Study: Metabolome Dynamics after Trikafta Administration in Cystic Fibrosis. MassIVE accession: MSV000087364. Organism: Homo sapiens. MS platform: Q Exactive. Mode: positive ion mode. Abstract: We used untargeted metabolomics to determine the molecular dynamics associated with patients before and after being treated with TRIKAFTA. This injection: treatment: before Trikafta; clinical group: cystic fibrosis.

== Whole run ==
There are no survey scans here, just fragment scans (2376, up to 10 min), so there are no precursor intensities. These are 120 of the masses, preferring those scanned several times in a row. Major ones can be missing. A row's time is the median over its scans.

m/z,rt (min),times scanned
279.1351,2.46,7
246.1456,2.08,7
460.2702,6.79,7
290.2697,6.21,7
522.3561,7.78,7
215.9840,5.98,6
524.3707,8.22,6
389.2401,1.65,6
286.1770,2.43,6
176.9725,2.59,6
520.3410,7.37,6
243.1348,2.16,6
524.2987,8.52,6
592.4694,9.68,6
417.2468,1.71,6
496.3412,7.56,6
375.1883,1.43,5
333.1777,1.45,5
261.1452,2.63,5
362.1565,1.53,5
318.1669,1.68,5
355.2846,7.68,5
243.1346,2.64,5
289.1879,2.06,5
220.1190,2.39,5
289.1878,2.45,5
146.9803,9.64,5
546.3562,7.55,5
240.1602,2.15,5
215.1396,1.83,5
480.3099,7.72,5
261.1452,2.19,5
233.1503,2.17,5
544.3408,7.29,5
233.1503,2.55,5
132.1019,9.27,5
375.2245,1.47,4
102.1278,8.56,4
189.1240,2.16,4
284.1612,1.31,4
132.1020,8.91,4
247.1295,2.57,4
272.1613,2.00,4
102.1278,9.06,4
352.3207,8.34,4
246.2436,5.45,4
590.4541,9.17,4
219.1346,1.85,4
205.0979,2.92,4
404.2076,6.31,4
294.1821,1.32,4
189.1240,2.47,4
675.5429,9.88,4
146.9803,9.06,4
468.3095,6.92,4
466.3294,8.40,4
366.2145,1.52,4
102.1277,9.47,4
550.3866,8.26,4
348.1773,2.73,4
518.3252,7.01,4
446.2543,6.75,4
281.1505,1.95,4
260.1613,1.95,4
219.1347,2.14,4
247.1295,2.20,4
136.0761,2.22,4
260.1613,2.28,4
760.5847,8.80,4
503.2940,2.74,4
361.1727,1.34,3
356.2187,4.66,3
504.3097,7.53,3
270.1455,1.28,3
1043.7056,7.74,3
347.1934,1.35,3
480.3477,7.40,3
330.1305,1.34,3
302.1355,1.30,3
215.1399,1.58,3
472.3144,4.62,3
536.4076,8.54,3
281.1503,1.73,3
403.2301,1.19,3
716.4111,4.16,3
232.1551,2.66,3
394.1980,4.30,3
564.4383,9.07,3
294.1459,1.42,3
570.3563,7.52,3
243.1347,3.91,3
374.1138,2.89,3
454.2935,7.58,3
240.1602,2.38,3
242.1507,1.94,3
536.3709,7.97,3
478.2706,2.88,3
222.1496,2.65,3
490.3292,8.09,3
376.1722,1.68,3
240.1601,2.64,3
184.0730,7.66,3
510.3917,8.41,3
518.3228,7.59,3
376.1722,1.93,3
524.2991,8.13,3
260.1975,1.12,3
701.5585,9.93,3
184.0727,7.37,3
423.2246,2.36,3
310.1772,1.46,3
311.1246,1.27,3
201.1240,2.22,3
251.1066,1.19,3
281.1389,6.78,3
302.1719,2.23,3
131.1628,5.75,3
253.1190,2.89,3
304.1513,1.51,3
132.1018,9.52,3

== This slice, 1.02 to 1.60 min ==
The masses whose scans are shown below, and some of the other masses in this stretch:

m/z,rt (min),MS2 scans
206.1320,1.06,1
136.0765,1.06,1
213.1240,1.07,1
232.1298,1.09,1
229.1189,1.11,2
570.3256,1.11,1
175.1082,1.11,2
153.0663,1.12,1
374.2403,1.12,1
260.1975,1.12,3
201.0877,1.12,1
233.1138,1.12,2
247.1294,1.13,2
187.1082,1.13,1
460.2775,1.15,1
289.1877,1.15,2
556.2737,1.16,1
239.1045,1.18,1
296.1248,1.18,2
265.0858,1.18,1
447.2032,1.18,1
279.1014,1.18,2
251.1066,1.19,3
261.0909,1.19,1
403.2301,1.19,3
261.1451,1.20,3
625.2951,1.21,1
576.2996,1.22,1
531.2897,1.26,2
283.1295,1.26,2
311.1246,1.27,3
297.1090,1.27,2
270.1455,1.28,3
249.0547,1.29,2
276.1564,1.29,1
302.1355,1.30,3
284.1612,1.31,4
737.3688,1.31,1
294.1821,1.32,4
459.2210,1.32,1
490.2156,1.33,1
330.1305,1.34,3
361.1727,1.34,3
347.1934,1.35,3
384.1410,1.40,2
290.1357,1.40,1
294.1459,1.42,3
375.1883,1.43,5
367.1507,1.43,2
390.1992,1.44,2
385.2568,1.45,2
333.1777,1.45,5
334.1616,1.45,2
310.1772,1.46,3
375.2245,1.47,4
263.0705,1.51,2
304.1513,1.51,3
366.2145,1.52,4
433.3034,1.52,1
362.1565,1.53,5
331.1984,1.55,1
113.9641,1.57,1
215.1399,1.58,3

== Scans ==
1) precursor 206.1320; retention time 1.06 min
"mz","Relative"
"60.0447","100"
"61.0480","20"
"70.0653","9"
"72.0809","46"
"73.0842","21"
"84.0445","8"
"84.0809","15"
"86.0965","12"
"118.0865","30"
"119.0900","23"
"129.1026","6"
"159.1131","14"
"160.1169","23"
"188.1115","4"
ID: Low-mass fragments fit 129.1026 C6H13N2O+, 86.0965 C5H12N+, 84.0809 C5H10N+, 72.0809 C4H10N+, 70.0653 C4H8N+, 60.0447 C2H6NO+. Commonly read as 84.0809 (lysine or pipecolate immonium), though other structures fit.

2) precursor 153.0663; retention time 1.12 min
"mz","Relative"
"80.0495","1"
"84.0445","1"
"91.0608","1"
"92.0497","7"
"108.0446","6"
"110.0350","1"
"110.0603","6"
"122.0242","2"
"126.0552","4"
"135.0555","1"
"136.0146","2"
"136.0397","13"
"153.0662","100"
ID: [M+H]+ of C7H8N2O2: N1-Methyl-2-pyridone-5-carboxamide, Cn1cc(C(N)=O)ccc1=O. (p = 0.94). Likely class: Pyridines and derivatives.
Annotated peaks: 153.0662 C7H9N2O2+ (precursor); 136.0397 C7H6NO2+ (NH3 lost); 135.0555 C7H7N2O+ (H2O lost); 126.0552 C6H8NO2+ (HCN lost); 122.0242 C6H4NO2+ (CH5N lost); 110.0603 C6H8NO+ (HNCO lost); 108.0446 C6H6NO+ (CH3NO lost); 92.0497 C6H6N+ (CH3NO2 lost); 84.0445 C4H6NO+ (C3H3NO lost); 80.0495 C5H6N+ (C2H3NO2 lost)
Structure candidates for C7H8N2O2 [M+H]+, most likely first: 0.94 N1-Methyl-2-pyridone-5-carboxamide, Cn1cc(C(N)=O)ccc1=O; 0.06 not listed

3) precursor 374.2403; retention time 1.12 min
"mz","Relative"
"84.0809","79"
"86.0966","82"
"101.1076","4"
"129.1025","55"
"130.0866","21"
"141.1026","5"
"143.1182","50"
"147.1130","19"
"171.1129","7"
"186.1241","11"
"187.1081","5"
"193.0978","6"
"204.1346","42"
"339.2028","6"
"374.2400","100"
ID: C16H32N5O5+; most likely C16H31N5O5 as [M+H]+. No structure assigned. (p = 1.00). Likely class: Polypeptides.
Annotated peaks: 374.2400 C16H32N5O5+ (precursor); 339.2028 C16H27N4O4+ (H2O + NH3 lost); 204.1346 C8H18N3O3+ (C8H14N2O2 lost); 193.0978 C10H13N2O2+; 187.1081 C8H15N2O3+ (C8H17N3O2 lost); 186.1241 C8H16N3O2+ (C8H16N2O3 lost); 171.1129 C8H15N2O2+; 147.1130 C6H15N2O2+; 143.1182 C7H15N2O+; 141.1026 C7H13N2O+; 130.0866 C6H12NO2+; 129.1025 C6H13N2O+; 101.1076 C5H13N2+; 86.0966 C5H12N+; 84.0809 C5H10N+
Structure candidates for C16H31N5O5 [M+H]+, most likely first: 0.19 CC(C)CC(NC(=O)CN)C(=O)NCC(=O)NC(CCCCN)C(=O)O (in silico); 0.81 not listed

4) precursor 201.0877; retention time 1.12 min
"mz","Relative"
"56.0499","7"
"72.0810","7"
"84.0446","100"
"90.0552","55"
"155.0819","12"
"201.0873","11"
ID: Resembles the [M+H]+ spectrum of Pyroglutamylvaline (CC(C)C(NC(=O)C1CCC(=O)N1)C(=O)O, m/z 229.1183); the precursor differs by -C2H4. That gives C8H12N2O4 ([M+H]+). The scaffold is a hypothesis.
Annotated peaks: 201.0873 C8H13N2O4+ (precursor); 155.0819 C7H11N2O2+ (CH2O2 lost); 90.0552 C3H8NO2+ (C5H5NO2 lost); 84.0446 C4H6NO+ (C4H7NO3 lost); 72.0810 C4H10N+ (C4H3NO4 lost); 56.0499 C3H6N+ (C5H7NO4 lost)

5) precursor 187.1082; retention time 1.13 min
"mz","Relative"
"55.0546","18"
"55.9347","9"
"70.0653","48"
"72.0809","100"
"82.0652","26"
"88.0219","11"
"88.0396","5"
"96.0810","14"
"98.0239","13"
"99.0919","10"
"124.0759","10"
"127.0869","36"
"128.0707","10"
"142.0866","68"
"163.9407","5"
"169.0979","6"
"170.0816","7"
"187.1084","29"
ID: The ion is C8H15N2O3+. (p = 0.99). Likely class: Carboxylic acids and derivatives. Possibly formed in the source.
Annotated peaks: 187.1084 C8H15N2O3+ (precursor); 170.0816 C8H12NO3+ (NH3 lost); 169.0979 C8H13N2O2+ (H2O lost); 142.0866 C7H12NO2+ (CH3NO lost); 128.0707 C6H10NO2+ (C2H5NO lost); 127.0869 C6H11N2O+ (C2H4O2 lost); 124.0759 C7H10NO+ (CH5NO2 lost); 99.0919 C5H11N2+ (C3H4O3 lost); 98.0239 C4H4NO2+ (C4H11NO lost); 96.0810 C6H10N+ (C2H5NO3 lost); 88.0396 C3H6NO2+ (C5H9NO lost); 82.0652 C5H8N+ (C3H7NO3 lost); 72.0809 C4H10N+ (C4H5NO3 lost); 70.0653 C4H8N+ (C4H7NO3 lost); 55.0546 C4H7+ (C4H8N2O3 lost)

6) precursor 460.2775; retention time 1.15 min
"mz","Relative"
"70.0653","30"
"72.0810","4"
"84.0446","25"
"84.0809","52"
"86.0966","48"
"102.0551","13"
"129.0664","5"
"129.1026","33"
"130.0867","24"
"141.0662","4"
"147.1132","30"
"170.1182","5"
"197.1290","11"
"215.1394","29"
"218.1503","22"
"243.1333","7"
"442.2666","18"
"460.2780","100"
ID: C20H38N5O7+; most likely C20H37N5O7 as [M+H]+. No structure assigned. (p = 0.84).
Annotated peaks: 460.2780 C20H38N5O7+ (precursor); 442.2666 C20H36N5O6+ (H2O lost); 218.1503 C9H20N3O3+; 215.1394 C10H19N2O3+; 197.1290 C10H17N2O2+; 170.1182 C9H16NO2+; 147.1132 C6H15N2O2+; 141.0662 C6H9N2O2+; 130.0867 C6H12NO2+; 129.1026 C6H13N2O+; 129.0664 C5H9N2O2+; 102.0551 C4H8NO2+; 86.0966 C5H12N+; 84.0809 C5H10N+; 84.0446 C4H6NO+; 72.0810 C4H10N+; 70.0653 C4H8N+

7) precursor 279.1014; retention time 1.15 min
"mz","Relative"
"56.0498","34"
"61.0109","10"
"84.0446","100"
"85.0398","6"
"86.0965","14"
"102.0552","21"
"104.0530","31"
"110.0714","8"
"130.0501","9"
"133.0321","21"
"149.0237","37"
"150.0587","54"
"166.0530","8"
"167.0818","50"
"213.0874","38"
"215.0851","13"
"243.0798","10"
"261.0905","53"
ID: The ion is C10H19N2O5S+. (p = 1.00). Likely class: Carboxylic acids and derivatives.
Annotated peaks: 261.0905 C10H17N2O4S+ (H2O lost); 243.0798 C10H15N2O3S+ (2 H2O lost); 215.0851 C9H15N2O2S+ (CH2O2 + H2O lost); 213.0874 C9H13N2O4+; 167.0818 C8H11N2O2+; 166.0530 C5H12NO3S+ (C5H7NO2 lost); 150.0587 C5H12NO2S+ (C5H7NO3 lost); 149.0237 C8H5O3+; 133.0321 C5H9O2S+ (C5H10N2O3 lost); 130.0501 C5H8NO3+ (C5H11NO2S lost); 104.0530 C4H10NS+ (C6H9NO5 lost); 102.0552 C4H8NO2+ (C6H11NO3S lost); 86.0965 C5H12N+ (C5H7NO5S lost); 85.0398 C3H5N2O+ (C7H14O4S lost); 84.0446 C4H6NO+ (C6H13NO4S lost); 61.0109 C2H5S+; 56.0498 C3H6N+

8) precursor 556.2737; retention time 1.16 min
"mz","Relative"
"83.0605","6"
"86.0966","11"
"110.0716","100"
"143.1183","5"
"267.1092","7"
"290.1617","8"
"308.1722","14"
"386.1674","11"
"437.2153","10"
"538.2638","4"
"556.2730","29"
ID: C23H38N7O9+; most likely C23H37N7O9 as [M+H]+. No structure assigned. (p = 1.00). Likely class: Polypeptides.
Annotated peaks: 556.2730 C23H38N7O9+ (precursor); 538.2638 C23H36N7O8+ (H2O lost); 437.2153 C19H29N6O6+ (C4H9NO3 lost); 386.1674 C15H24N5O7+ (C8H14N2O2 lost); 143.1183 C7H15N2O+; 110.0716 C5H8N3+; 86.0966 C5H12N+; 83.0605 C4H7N2+

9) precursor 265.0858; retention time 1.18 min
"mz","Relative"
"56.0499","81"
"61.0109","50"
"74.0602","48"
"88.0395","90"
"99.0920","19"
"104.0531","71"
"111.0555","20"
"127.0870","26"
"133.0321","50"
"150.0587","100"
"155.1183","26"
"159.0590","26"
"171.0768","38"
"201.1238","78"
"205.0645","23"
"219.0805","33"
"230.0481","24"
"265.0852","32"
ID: C9H17N2O5S+; most likely C9H16N2O5S as [M+H]+. No structure assigned. (p = 1.00). Likely class: Carboxylic acids and derivatives.
Annotated peaks: 265.0852 C9H17N2O5S+ (precursor); 230.0481 C9H12NO4S+ (H2O + NH3 lost); 219.0805 C8H15N2O3S+ (CH2O2 lost); 205.0645 C7H13N2O3S+ (C2H4O2 lost); 201.1238 C9H17N2O3+ (O2S lost); 171.0768 C7H11N2O3+ (C2H6O2S lost); 159.0590 C6H11N2OS+ (C3H6O4 lost); 155.1183 C8H15N2O+ (CH2O4S lost); 150.0587 C5H12NO2S+ (C4H5NO3 lost); 133.0321 C5H9O2S+ (C4H8N2O3 lost); 127.0870 C6H11N2O+ (C3H6O4S lost); 111.0555 C5H7N2O+ (C4H10O4S lost); 104.0531 C4H10NS+ (C5H7NO5 lost); 99.0920 C5H11N2+ (C4H6O5S lost); 88.0395 C3H6NO2+ (C6H11NO3S lost); 74.0602 C3H8NO+ (C6H9NO4S lost); 61.0109 C2H5S+; 56.0499 C3H6N+
Structure candidates for C9H16N2O5S [M+H]+, most likely first: 0.48 Asp-Met, CSCCC(NC(=O)C(N)CC(=O)O)C(=O)O; 0.52 not listed

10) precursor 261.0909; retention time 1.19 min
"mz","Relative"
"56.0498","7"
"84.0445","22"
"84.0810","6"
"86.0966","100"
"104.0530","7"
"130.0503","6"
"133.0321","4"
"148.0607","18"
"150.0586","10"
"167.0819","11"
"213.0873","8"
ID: The ion is C10H17N2O4S+. (p = 0.96). Likely class: Carboxylic acids and derivatives.
Annotated peaks: 213.0873 C9H13N2O4+ (CH4S lost); 167.0819 C8H11N2O2+ (C2H6O2S lost); 150.0586 C5H12NO2S+ (C5H5NO2 lost); 148.0607 C5H10NO4+ (C5H7NS lost); 133.0321 C5H9O2S+ (C5H8N2O2 lost); 130.0503 C5H8NO3+ (C5H9NOS lost); 104.0530 C4H10NS+ (C6H7NO4 lost); 86.0966 C5H12N+ (C5H5NO4S lost); 84.0810 C5H10N+ (C5H7NO4S lost); 84.0445 C4H6NO+ (C6H11NO3S lost); 56.0498 C3H6N+

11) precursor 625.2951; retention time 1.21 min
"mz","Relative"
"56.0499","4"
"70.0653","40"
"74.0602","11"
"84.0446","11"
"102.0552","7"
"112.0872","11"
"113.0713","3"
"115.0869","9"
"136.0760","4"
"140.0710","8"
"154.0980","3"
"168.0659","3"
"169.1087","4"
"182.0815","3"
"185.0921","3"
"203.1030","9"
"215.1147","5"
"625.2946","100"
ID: Low-mass fragments fit 140.0710 C7H10NO2+, 136.0760 C8H10NO+, 115.0869 C5H11N2O+, 113.0713 C5H9N2O+, 102.0552 C4H8NO2+, 84.0446 C4H6NO+, 74.0602 C3H8NO+, 70.0653 C4H8N+, 56.0499 C3H6N+. Commonly read as 84.0446 (glutamate or glutamine fragment), 70.0653 (proline immonium), though other structures fit.

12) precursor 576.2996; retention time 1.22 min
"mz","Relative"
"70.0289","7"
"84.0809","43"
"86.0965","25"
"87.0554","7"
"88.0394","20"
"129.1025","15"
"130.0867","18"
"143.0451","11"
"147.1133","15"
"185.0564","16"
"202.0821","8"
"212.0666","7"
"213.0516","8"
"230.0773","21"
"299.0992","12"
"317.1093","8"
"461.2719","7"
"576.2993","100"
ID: C23H42N7O10+; most likely C23H41N7O10 as [M+H]+. No structure assigned. (p = 0.99).
Annotated peaks: 576.2993 C23H42N7O10+ (precursor); 461.2719 C19H37N6O7+ (C4H5NO3 lost); 317.1093 C11H17N4O7+; 230.0773 C8H12N3O5+; 212.0666 C8H10N3O4+; 202.0821 C7H12N3O4+; 147.1133 C6H15N2O2+; 143.0451 C5H7N2O3+; 130.0867 C6H12NO2+; 129.1025 C6H13N2O+; 88.0394 C3H6NO2+; 87.0554 C3H7N2O+; 86.0965 C5H12N+; 84.0809 C5H10N+; 70.0289 C3H4NO+

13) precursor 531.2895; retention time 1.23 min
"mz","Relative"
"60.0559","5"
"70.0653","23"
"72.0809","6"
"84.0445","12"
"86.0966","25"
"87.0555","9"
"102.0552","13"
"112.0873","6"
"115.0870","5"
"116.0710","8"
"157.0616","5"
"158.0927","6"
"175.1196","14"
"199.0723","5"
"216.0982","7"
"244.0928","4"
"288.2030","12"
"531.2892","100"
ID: C21H39N8O8+; most likely C21H38N8O8 as [M+H]+. No structure assigned. (p = 0.99). Likely class: Polypeptides.
Annotated peaks: 531.2892 C21H39N8O8+ (precursor); 288.2030 C12H26N5O3+; 244.0928 C9H14N3O5+; 216.0982 C8H14N3O4+; 175.1196 C6H15N4O2+; 158.0927 C6H12N3O2+; 157.0616 C6H9N2O3+; 116.0710 C5H10NO2+; 115.0870 C5H11N2O+; 112.0873 C5H10N3+; 102.0552 C4H8NO2+; 87.0555 C3H7N2O+; 86.0966 C5H12N+; 84.0445 C4H6NO+; 72.0809 C4H10N+; 70.0653 C4H8N+
Structure candidates for C21H38N8O8 [M+H]+, most likely first: 0.15 CC(C)CC(NC(=O)C(CCC(=O)O)NC(=O)C(N)CC(N)=O)C(=O)NC(CCCNC(=N)N)C(=O)O (in silico); 0.05 CCC(C)C(NC(=O)C(CCC(=O)O)NC(=O)C(N)CC(N)=O)C(=O)NC(CCCNC(=N)N)C(=O)O (in silico); 0.80 not listed

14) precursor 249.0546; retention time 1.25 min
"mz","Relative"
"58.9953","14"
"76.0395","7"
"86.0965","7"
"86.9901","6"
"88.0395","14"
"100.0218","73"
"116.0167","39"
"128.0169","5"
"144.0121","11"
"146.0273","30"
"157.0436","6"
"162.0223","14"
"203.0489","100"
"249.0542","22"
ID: C8H13N2O5S+; most likely C8H12N2O5S as [M+H]+. No structure assigned. (p = 0.99). Likely class: Carboxylic acids and derivatives.
Annotated peaks: 249.0542 C8H13N2O5S+ (precursor); 203.0489 C7H11N2O3S+ (CH2O2 lost); 162.0223 C5H8NO3S+ (C3H5NO2 lost); 157.0436 C6H9N2OS+ (C2H4O4 lost); 146.0273 C5H8NO2S+ (C3H5NO3 lost); 144.0121 C5H6NO2S+ (C3H7NO3 lost); 128.0169 C5H6NOS+ (C3H7NO4 lost); 116.0167 C4H6NOS+ (C4H7NO4 lost); 100.0218 C4H6NS+ (C4H7NO5 lost); 88.0395 C3H6NO2+ (C5H7NO3S lost); 86.9901 C3H3OS+ (C5H10N2O4 lost); 86.0965 C5H12N+ (C3HNO5S lost); 76.0395 C2H6NO2+ (C6H7NO3S lost); 58.9953 C2H3S+ (C6H10N2O5 lost)
Structure candidates for C8H12N2O5S [M+H]+, most likely first: 0.17 CC1(C(=O)O)NC(C(=O)NCC(=O)O)CS1 (in silico); 0.03 O=C(O)CNC(=O)C1CSCC(C(=O)O)N1 (in silico); 0.80 not listed

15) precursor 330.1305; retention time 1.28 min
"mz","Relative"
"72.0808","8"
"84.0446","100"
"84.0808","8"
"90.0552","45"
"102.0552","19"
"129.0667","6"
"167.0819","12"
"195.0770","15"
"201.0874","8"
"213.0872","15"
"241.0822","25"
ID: The ion is C13H20N3O7+. (p = 1.00).
Annotated peaks: 241.0822 C10H13N2O5+ (C3H7NO2 lost); 213.0872 C9H13N2O4+ (C4H7NO3 lost); 201.0874 C8H13N2O4+ (C5H7NO3 lost); 195.0770 C9H11N2O3+ (C4H9NO4 lost); 167.0819 C8H11N2O2+ (C5H9NO5 lost); 129.0667 C5H9N2O2+; 102.0552 C4H8NO2+; 90.0552 C3H8NO2+; 84.0808 C5H10N+; 84.0446 C4H6NO+; 72.0808 C4H10N+

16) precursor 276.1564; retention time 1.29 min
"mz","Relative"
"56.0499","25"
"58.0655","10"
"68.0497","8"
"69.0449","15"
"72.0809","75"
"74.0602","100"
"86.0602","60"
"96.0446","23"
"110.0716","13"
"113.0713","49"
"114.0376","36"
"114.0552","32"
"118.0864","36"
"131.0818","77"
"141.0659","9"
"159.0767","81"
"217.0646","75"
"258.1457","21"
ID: C11H22N3O5+; most likely C11H21N3O5 as [M+H]+. No structure assigned. (p = 0.90).
Annotated peaks: 258.1457 C11H20N3O4+ (H2O lost); 159.0767 C6H11N2O3+ (C5H11NO2 lost); 141.0659 C6H9N2O2+ (C5H13NO3 lost); 131.0818 C5H11N2O2+ (C6H11NO3 lost); 118.0864 C5H12NO2+ (C6H10N2O3 lost); 114.0552 C5H8NO2+ (C6H14N2O3 lost); 113.0713 C5H9N2O+ (C6H13NO4 lost); 110.0716 C5H8N3+ (C6H14O5 lost); 96.0446 C5H6NO+ (C6H16N2O4 lost); 86.0602 C4H8NO+ (C7H14N2O4 lost); 74.0602 C3H8NO+; 72.0809 C4H10N+; 69.0449 C3H5N2+; 68.0497 C4H6N+; 58.0655 C3H8N+; 56.0499 C3H6N+
Structure candidates for C11H21N3O5 [M+H]+, most likely first: 0.27 Gly-Thr-Val, CC(C)C(NC(=O)C(NC(=O)CN)C(C)O)C(=O)O; 0.13 Ser-Ala-Val, CC(NC(=O)C(N)CO)C(=O)NC(C(=O)O)C(C)C; 0.03 Ala-Ser-Val, CC(N)C(=O)NC(CO)C(=O)NC(C(=O)O)C(C)C; 0.57 not listed

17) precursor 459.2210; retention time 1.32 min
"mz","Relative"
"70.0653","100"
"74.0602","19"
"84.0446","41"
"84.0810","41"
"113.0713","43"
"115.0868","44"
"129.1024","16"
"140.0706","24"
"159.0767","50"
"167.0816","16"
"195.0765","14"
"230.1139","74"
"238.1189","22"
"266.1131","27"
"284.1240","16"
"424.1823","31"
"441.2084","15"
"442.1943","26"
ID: The ion is C18H31N6O8+. (p = 0.95). Likely class: Polypeptides.
Annotated peaks: 442.1943 C18H28N5O8+ (NH3 lost); 441.2084 C18H29N6O7+ (H2O lost); 424.1823 C18H26N5O7+ (H2O + NH3 lost); 284.1240 C12H18N3O5+ (C6H13N3O3 lost); 266.1131 C12H16N3O4+ (C6H15N3O4 lost); 238.1189 C11H16N3O3+; 230.1139 C9H16N3O4+; 195.0765 C9H11N2O3+; 167.0816 C8H11N2O2+; 159.0767 C6H11N2O3+; 140.0706 C7H10NO2+; 129.1024 C6H13N2O+; 115.0868 C5H11N2O+; 113.0713 C5H9N2O+; 84.0810 C5H10N+; 84.0446 C4H6NO+; 74.0602 C3H8NO+; 70.0653 C4H8N+

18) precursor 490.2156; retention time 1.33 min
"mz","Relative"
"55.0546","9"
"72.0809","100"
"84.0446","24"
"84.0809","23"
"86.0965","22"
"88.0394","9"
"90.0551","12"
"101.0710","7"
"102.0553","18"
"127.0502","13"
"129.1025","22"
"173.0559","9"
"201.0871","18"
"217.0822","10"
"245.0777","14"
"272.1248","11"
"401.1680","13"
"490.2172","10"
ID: C19H32N5O10+; most likely C19H31N5O10 as [M+H]+. No structure assigned. (p = 0.99). Likely class: Polypeptides.
Annotated peaks: 490.2172 C19H32N5O10+ (precursor); 401.1680 C16H25N4O8+ (C3H7NO2 lost); 272.1248 C11H18N3O5+; 245.0777 C9H13N2O6+; 217.0822 C8H13N2O5+; 201.0871 C8H13N2O4+; 173.0559 C6H9N2O4+; 129.1025 C6H13N2O+; 127.0502 C5H7N2O2+; 102.0553 C4H8NO2+; 101.0710 C4H9N2O+; 90.0551 C3H8NO2+; 88.0394 C3H6NO2+; 86.0965 C5H12N+; 84.0809 C5H10N+; 84.0446 C4H6NO+; 72.0809 C4H10N+; 55.0546 C4H7+
Structure candidates for C19H31N5O10 [M+H]+, most likely first: 0.21 CC(NC(=O)C(CCC(=O)O)NC(=O)C(CC(=O)O)NC(=O)CNC(=O)C(N)C(C)C)C(=O)O (in silico); 0.79 not listed

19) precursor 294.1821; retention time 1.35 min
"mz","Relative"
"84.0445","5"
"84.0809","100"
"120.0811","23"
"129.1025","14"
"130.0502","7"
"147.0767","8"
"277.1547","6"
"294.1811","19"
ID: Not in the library, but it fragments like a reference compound (NCCCCC(NC(=O)Cc1ccccc1)C(=O)O) offset by +29.0265 = +CH3N. So [M+H]+ of C15H23N3O3. The scaffold is a hypothesis.
Annotated peaks: 294.1811 C15H24N3O3+ (precursor); 277.1547 C15H21N2O3+ (NH3 lost); 129.1025 C6H13N2O+ (C9H11NO2 lost); 120.0811 C8H10N+ (C7H14N2O3 lost); 84.0809 C5H10N+

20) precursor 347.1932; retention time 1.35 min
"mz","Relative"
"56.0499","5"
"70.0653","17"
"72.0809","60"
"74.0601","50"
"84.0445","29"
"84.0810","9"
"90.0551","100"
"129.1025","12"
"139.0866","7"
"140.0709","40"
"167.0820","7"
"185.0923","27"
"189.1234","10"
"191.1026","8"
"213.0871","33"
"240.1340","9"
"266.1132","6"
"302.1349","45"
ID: The ion is C14H27N4O6+. (p = 0.94).
Annotated peaks: 302.1349 C12H20N3O6+ (C2H7N lost); 266.1132 C12H16N3O4+; 240.1340 C11H18N3O3+ (C3H9NO3 lost); 213.0871 C9H13N2O4+ (C5H14N2O2 lost); 191.1026 C7H15N2O4+ (C7H12N2O2 lost); 189.1234 C8H17N2O3+ (C6H10N2O3 lost); 185.0923 C8H13N2O3+ (C6H14N2O3 lost); 167.0820 C8H11N2O2+ (C6H16N2O4 lost); 140.0709 C7H10NO2+; 139.0866 C7H11N2O+; 129.1025 C6H13N2O+; 90.0551 C3H8NO2+; 84.0810 C5H10N+; 84.0445 C4H6NO+; 74.0601 C3H8NO+; 72.0809 C4H10N+; 70.0653 C4H8N+; 56.0499 C3H6N+

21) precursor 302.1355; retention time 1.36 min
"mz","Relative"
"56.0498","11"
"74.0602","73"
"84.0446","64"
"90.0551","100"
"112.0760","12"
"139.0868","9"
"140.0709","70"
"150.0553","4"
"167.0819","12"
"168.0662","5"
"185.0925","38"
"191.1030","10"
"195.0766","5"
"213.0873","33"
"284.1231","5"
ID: The ion is C12H20N3O6+. Possibly formed in the source. (p = 1.00).
Annotated peaks: 284.1231 C12H18N3O5+ (H2O lost); 213.0873 C9H13N2O4+ (C3H7NO2 lost); 195.0766 C9H11N2O3+ (C3H9NO3 lost); 191.1030 C7H15N2O4+ (C5H5NO2 lost); 185.0925 C8H13N2O3+ (C4H7NO3 lost); 168.0662 C8H10NO3+ (C4H10N2O3 lost); 167.0819 C8H11N2O2+ (C4H9NO4 lost); 150.0553 C8H8NO2+ (C4H12N2O4 lost); 140.0709 C7H10NO2+ (C5H10N2O4 lost); 139.0868 C7H11N2O+ (C5H9NO5 lost); 112.0760 C6H10NO+ (C6H10N2O5 lost); 90.0551 C3H8NO2+; 84.0446 C4H6NO+; 74.0602 C3H8NO+; 56.0498 C3H6N+

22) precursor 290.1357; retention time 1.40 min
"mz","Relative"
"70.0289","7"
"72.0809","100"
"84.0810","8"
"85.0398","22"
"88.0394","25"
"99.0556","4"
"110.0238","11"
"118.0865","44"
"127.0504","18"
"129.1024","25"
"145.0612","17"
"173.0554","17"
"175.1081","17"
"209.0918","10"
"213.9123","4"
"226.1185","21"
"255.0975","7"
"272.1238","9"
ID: C11H20N3O6+; most likely C11H19N3O6 as [M+H]+. No structure assigned. (p = 1.00). Likely class: Polypeptides.
Annotated peaks: 272.1238 C11H18N3O5+ (H2O lost); 255.0975 C11H15N2O5+ (H2O + NH3 lost); 226.1185 C10H16N3O3+ (CH2O2 + H2O lost); 209.0918 C10H13N2O3+; 175.1081 C7H15N2O3+ (C4H5NO3 lost); 173.0554 C6H9N2O4+ (C5H11NO2 lost); 145.0612 C5H9N2O3+ (C6H11NO3 lost); 129.1024 C6H13N2O+ (C5H7NO5 lost); 127.0504 C5H7N2O2+ (C6H13NO4 lost); 118.0865 C5H12NO2+ (C6H8N2O4 lost); 110.0238 C5H4NO2+ (C6H16N2O4 lost); 99.0556 C4H7N2O+ (C7H13NO5 lost); 88.0394 C3H6NO2+; 85.0398 C3H5N2O+; 84.0810 C5H10N+; 72.0809 C4H10N+; 70.0289 C3H4NO+
Structure candidates for C11H19N3O6 [M+H]+, most likely first: 0.43 Asp-Gly-Val, CC(C)C(NC(=O)CNC(=O)C(N)CC(=O)O)C(=O)O; 0.57 not listed

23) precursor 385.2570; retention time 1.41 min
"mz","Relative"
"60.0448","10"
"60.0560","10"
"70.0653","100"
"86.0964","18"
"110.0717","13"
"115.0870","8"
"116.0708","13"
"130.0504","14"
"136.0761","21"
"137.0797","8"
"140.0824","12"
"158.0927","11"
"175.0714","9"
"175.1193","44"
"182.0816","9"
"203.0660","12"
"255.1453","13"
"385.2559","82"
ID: C17H33N6O4+; most likely C17H32N6O4 as [M+H]+. No structure assigned. (p = 0.95). Likely class: Polypeptides.
Annotated peaks: 385.2559 C17H33N6O4+ (precursor); 255.1453 C11H19N4O3+ (C6H14N2O lost); 203.0660 C5H9N5O4+•; 182.0816 C9H12NO3+; 175.1193 C6H15N4O2+; 175.0714 C6H11N2O4+; 158.0927 C6H12N3O2+; 140.0824 C6H10N3O+; 136.0761 C8H10NO+; 130.0504 C5H8NO3+; 116.0708 C5H10NO2+; 115.0870 C5H11N2O+; 110.0717 C5H8N3+; 86.0964 C5H12N+; 70.0653 C4H8N+; 60.0448 C2H6NO+
Structure candidates for C17H32N6O4 [M+H]+, most likely first: 0.18 leucylprolylarginine, CC(C)CC(N)C(=O)N1CCCC1C(=O)NC(CCCN=C(N)N)C(=O)O; 0.12 Ile-Pro-Arg, CCC(C)C(N)C(=O)N1CCCC1C(=O)NC(CCCN=C(N)N)C(=O)O; 0.70 not listed

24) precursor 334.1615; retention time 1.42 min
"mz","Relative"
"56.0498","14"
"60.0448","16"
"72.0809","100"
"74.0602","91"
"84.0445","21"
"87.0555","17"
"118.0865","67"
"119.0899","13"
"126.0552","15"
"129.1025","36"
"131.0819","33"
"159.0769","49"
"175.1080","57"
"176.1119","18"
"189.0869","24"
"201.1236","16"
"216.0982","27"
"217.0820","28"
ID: C13H24N3O7+; most likely C13H23N3O7 as [M+H]+. No structure assigned. (p = 0.98).
Annotated peaks: 217.0820 C8H13N2O5+ (C5H11NO2 lost); 216.0982 C8H14N3O4+ (C5H10O3 lost); 201.1236 C9H17N2O3+ (C4H7NO4 lost); 189.0869 C7H13N2O4+ (C6H11NO3 lost); 175.1080 C7H15N2O3+ (C6H9NO4 lost); 159.0769 C6H11N2O3+ (C7H13NO4 lost); 131.0819 C5H11N2O2+; 129.1025 C6H13N2O+; 126.0552 C6H8NO2+; 118.0865 C5H12NO2+; 87.0555 C3H7N2O+; 84.0445 C4H6NO+; 74.0602 C3H8NO+; 72.0809 C4H10N+; 60.0448 C2H6NO+; 56.0498 C3H6N+
Structure candidates for C13H23N3O7 [M+H]+, most likely first: 0.05 Thr-Asp-Val, CC(C)C(NC(=O)C(CC(=O)O)NC(=O)C(N)C(C)O)C(=O)O; 0.05 Asp-Thr-Val, CC(C)C(NC(=O)C(NC(=O)C(N)CC(=O)O)C(C)O)C(=O)O; 0.90 not listed

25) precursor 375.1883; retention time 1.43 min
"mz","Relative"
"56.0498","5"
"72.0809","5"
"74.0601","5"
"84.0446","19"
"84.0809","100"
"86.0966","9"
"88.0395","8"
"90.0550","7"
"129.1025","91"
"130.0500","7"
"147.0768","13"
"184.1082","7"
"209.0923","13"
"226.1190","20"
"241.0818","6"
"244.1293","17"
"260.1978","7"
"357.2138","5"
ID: C15H27N4O7+; most likely C15H26N4O7 as [M+H]+. No structure assigned. (p = 0.96).
Annotated peaks: 260.1978 C12H26N3O3+ (C3HNO4 lost); 244.1293 C10H18N3O4+ (C5H9NO3 lost); 241.0818 C10H13N2O5+ (C5H14N2O2 lost); 226.1190 C10H16N3O3+ (C5H11NO4 lost); 209.0923 C10H13N2O3+ (C5H14N2O4 lost); 184.1082 C8H14N3O2+ (C7H13NO5 lost); 147.0768 C5H11N2O3+; 130.0500 C5H8NO3+; 129.1025 C6H13N2O+; 90.0550 C3H8NO2+; 88.0395 C3H6NO2+; 86.0966 C5H12N+; 84.0809 C5H10N+; 84.0446 C4H6NO+; 74.0601 C3H8NO+; 72.0809 C4H10N+; 56.0498 C3H6N+

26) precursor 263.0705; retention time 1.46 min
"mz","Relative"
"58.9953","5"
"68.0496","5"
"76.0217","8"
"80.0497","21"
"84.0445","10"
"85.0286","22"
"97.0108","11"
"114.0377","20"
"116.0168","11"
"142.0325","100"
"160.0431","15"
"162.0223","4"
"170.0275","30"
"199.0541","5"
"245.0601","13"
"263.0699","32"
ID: The ion is C9H15N2O5S+. (p = 0.99). Likely class: Carboxylic acids and derivatives.
Annotated peaks: 263.0699 C9H15N2O5S+ (precursor); 245.0601 C9H13N2O4S+ (H2O lost); 199.0541 C8H11N2O2S+ (CH2O2 + H2O lost); 170.0275 C7H8NO2S+ (C2H7NO3 lost); 162.0223 C5H8NO3S+ (C4H7NO2 lost); 160.0431 C6H10NO2S+ (C3H5NO3 lost); 142.0325 C6H8NOS+ (C3H7NO4 lost); 116.0168 C4H6NOS+ (C5H9NO4 lost); 114.0377 C5H8NS+ (C4H7NO5 lost); 97.0108 C5H5S+ (C4H10N2O5 lost); 85.0286 C4H5O2+ (C5H10N2O3S lost); 84.0445 C4H6NO+ (C5H9NO4S lost); 80.0497 C5H6N+ (C4H9NO5S lost); 76.0217 C2H6NS+ (C7H9NO5 lost); 68.0496 C4H6N+ (C5H9NO5S lost); 58.9953 C2H3S+
Structure candidates for C9H16N2O6S [M+H-H2O]+, most likely first: 0.16 O=C(O)CCC(O)NC(CS)C(=O)NCC(=O)O (in silico); 0.84 not listed

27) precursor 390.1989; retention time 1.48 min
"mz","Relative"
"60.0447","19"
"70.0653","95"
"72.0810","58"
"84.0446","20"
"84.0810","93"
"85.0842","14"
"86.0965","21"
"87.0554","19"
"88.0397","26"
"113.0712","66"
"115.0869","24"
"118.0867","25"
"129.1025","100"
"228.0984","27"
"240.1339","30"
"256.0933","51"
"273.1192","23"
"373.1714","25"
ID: C15H28N5O7+; most likely C15H27N5O7 as [M+H]+. No structure assigned. (p = 0.98). Likely class: Carboxylic acids and derivatives.
Annotated peaks: 373.1714 C15H25N4O7+ (NH3 lost); 273.1192 C10H17N4O5+ (C5H11NO2 lost); 256.0933 C10H14N3O5+ (C5H14N2O2 lost); 240.1339 C11H18N3O3+ (C4H10N2O4 lost); 228.0984 C9H14N3O4+ (C6H14N2O3 lost); 129.1025 C6H13N2O+; 118.0867 C5H12NO2+; 115.0869 C5H11N2O+; 113.0712 C5H9N2O+; 88.0397 C3H6NO2+; 87.0554 C3H7N2O+; 86.0965 C5H12N+; 84.0810 C5H10N+; 84.0446 C4H6NO+; 72.0810 C4H10N+; 70.0653 C4H8N+; 60.0447 C2H6NO+
Structure candidates for C15H27N5O7 [M+H]+, most likely first: 0.12 CC(C)C(NC(=O)C(CCCNC(N)=O)NC(=O)C(N)CC(=O)O)C(=O)O (in silico); 0.88 not listed

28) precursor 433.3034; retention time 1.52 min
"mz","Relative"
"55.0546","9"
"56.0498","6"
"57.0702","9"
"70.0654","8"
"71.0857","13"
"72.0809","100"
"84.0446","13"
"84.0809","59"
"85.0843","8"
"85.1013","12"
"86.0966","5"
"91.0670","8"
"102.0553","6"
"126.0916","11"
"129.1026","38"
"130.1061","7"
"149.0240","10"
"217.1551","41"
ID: The ion is C20H41N4O6+. (p = 0.99). Likely class: Carboxylic acids and derivatives.
Annotated peaks: 217.1551 C10H21N2O3+; 149.0240 C8H5O3+; 129.1026 C6H13N2O+; 126.0916 C7H12NO+; 102.0553 C4H8NO2+; 86.0966 C5H12N+; 85.1013 C6H13+; 84.0809 C5H10N+; 84.0446 C4H6NO+; 72.0809 C4H10N+; 71.0857 C5H11+; 70.0654 C4H8N+; 57.0702 C4H9+; 56.0498 C3H6N+; 55.0546 C4H7+

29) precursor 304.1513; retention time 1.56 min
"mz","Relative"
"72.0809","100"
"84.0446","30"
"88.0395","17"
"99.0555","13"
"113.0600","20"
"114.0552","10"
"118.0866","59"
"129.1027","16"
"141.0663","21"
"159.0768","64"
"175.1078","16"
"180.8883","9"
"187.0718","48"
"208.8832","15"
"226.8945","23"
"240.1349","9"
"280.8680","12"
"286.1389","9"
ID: C12H22N3O6+; most likely C12H21N3O6 as [M+H]+. No structure assigned. (p = 0.99).
Annotated peaks: 286.1389 C12H20N3O5+ (H2O lost); 240.1349 C11H18N3O3+ (CH2O2 + H2O lost); 187.0718 C7H11N2O4+ (C5H11NO2 lost); 175.1078 C7H15N2O3+ (C5H7NO3 lost); 159.0768 C6H11N2O3+ (C6H11NO3 lost); 141.0663 C6H9N2O2+ (C6H13NO4 lost); 129.1027 C6H13N2O+ (C6H9NO5 lost); 118.0866 C5H12NO2+ (C7H10N2O4 lost); 114.0552 C5H8NO2+ (C7H14N2O4 lost); 113.0600 C6H9O2+ (C6H13N3O4 lost); 99.0555 C4H7N2O+; 88.0395 C3H6NO2+; 84.0446 C4H6NO+; 72.0809 C4H10N+
Structure candidates for C12H21N3O6 [M+H]+, most likely first: 0.26 Asp-Ala-Val, CC(NC(=O)C(N)CC(=O)O)C(=O)NC(C(=O)O)C(C)C; 0.74 not listed

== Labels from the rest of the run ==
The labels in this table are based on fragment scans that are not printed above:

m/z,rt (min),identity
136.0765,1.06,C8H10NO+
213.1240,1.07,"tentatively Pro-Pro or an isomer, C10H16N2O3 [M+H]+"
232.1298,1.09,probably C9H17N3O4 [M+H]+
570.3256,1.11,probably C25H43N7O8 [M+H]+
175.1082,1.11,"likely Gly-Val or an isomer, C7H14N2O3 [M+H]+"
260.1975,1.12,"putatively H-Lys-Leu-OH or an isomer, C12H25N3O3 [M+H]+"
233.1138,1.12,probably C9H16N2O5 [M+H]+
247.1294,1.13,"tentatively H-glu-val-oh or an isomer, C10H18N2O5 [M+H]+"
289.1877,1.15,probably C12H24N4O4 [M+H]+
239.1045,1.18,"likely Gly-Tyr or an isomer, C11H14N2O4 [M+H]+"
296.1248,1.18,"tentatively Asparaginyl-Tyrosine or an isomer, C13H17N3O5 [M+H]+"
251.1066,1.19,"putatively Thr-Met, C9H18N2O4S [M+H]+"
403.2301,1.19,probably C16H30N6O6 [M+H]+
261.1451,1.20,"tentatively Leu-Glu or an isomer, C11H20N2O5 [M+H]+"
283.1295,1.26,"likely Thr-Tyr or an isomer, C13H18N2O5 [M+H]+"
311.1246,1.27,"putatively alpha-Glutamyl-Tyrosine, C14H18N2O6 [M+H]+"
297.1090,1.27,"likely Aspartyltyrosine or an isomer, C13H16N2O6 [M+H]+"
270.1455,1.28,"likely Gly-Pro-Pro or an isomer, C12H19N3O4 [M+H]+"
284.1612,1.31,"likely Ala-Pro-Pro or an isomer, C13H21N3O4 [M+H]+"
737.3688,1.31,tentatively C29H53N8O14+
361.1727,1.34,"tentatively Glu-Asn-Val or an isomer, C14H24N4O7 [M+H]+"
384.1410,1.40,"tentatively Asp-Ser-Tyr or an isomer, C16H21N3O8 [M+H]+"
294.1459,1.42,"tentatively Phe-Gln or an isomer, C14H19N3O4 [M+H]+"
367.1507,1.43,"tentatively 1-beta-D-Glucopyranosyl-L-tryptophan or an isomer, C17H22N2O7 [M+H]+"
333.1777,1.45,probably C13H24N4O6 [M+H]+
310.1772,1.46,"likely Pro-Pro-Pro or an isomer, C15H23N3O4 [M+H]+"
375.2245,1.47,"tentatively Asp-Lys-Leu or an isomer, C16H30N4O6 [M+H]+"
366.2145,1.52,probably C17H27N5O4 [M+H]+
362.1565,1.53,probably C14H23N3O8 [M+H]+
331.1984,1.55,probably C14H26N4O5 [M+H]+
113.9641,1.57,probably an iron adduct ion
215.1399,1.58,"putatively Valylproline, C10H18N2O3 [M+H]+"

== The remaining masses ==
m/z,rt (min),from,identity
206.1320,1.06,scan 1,unknown
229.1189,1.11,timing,probably [M+H-H2O]+ of the molecule that gives 247.1294 (tentatively H-glu-val-oh or an isomer)
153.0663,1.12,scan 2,"N1-Methyl-2-pyridone-5-carboxamide, C7H8N2O2 [M+H]+"
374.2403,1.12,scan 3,probably C16H31N5O5 [M+H]+
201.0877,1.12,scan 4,probably C8H12N2O4 [M+H]+
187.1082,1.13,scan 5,C8H15N2O3+
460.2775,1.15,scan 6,probably C20H37N5O7 [M+H]+
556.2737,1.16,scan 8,probably C23H37N7O9 [M+H]+
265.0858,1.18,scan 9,probably C9H16N2O5S [M+H]+
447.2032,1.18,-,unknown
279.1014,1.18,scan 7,C10H19N2O5S+
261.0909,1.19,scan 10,C10H17N2O4S+
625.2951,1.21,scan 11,unknown
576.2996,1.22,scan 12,probably C23H41N7O10 [M+H]+
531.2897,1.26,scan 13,probably C21H38N8O8 [M+H]+
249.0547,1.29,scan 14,probably C8H12N2O5S [M+H]+
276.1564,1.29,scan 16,probably C11H21N3O5 [M+H]+
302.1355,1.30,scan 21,C12H20N3O6+
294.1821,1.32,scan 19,probably C15H23N3O3 [M+H]+
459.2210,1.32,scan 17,C18H31N6O8+
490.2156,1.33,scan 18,probably C19H31N5O10 [M+H]+
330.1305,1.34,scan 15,C13H20N3O7+
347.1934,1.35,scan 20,C14H27N4O6+
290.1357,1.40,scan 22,probably C11H19N3O6 [M+H]+
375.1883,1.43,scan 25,probably C15H26N4O7 [M+H]+
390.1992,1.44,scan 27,probably C15H27N5O7 [M+H]+
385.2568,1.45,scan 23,probably C17H32N6O4 [M+H]+
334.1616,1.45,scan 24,probably C13H23N3O7 [M+H]+
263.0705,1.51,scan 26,C9H15N2O5S+
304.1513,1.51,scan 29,probably C12H21N3O6 [M+H]+
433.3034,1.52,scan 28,C20H41N4O6+

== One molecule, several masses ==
- At 1.13 min, 2 masses probably come from one molecule, tentatively H-glu-val-oh or an isomer (C10H18N2O5): 247.1294 [M+H]+ and 229.1189 [M+H-H2O]+.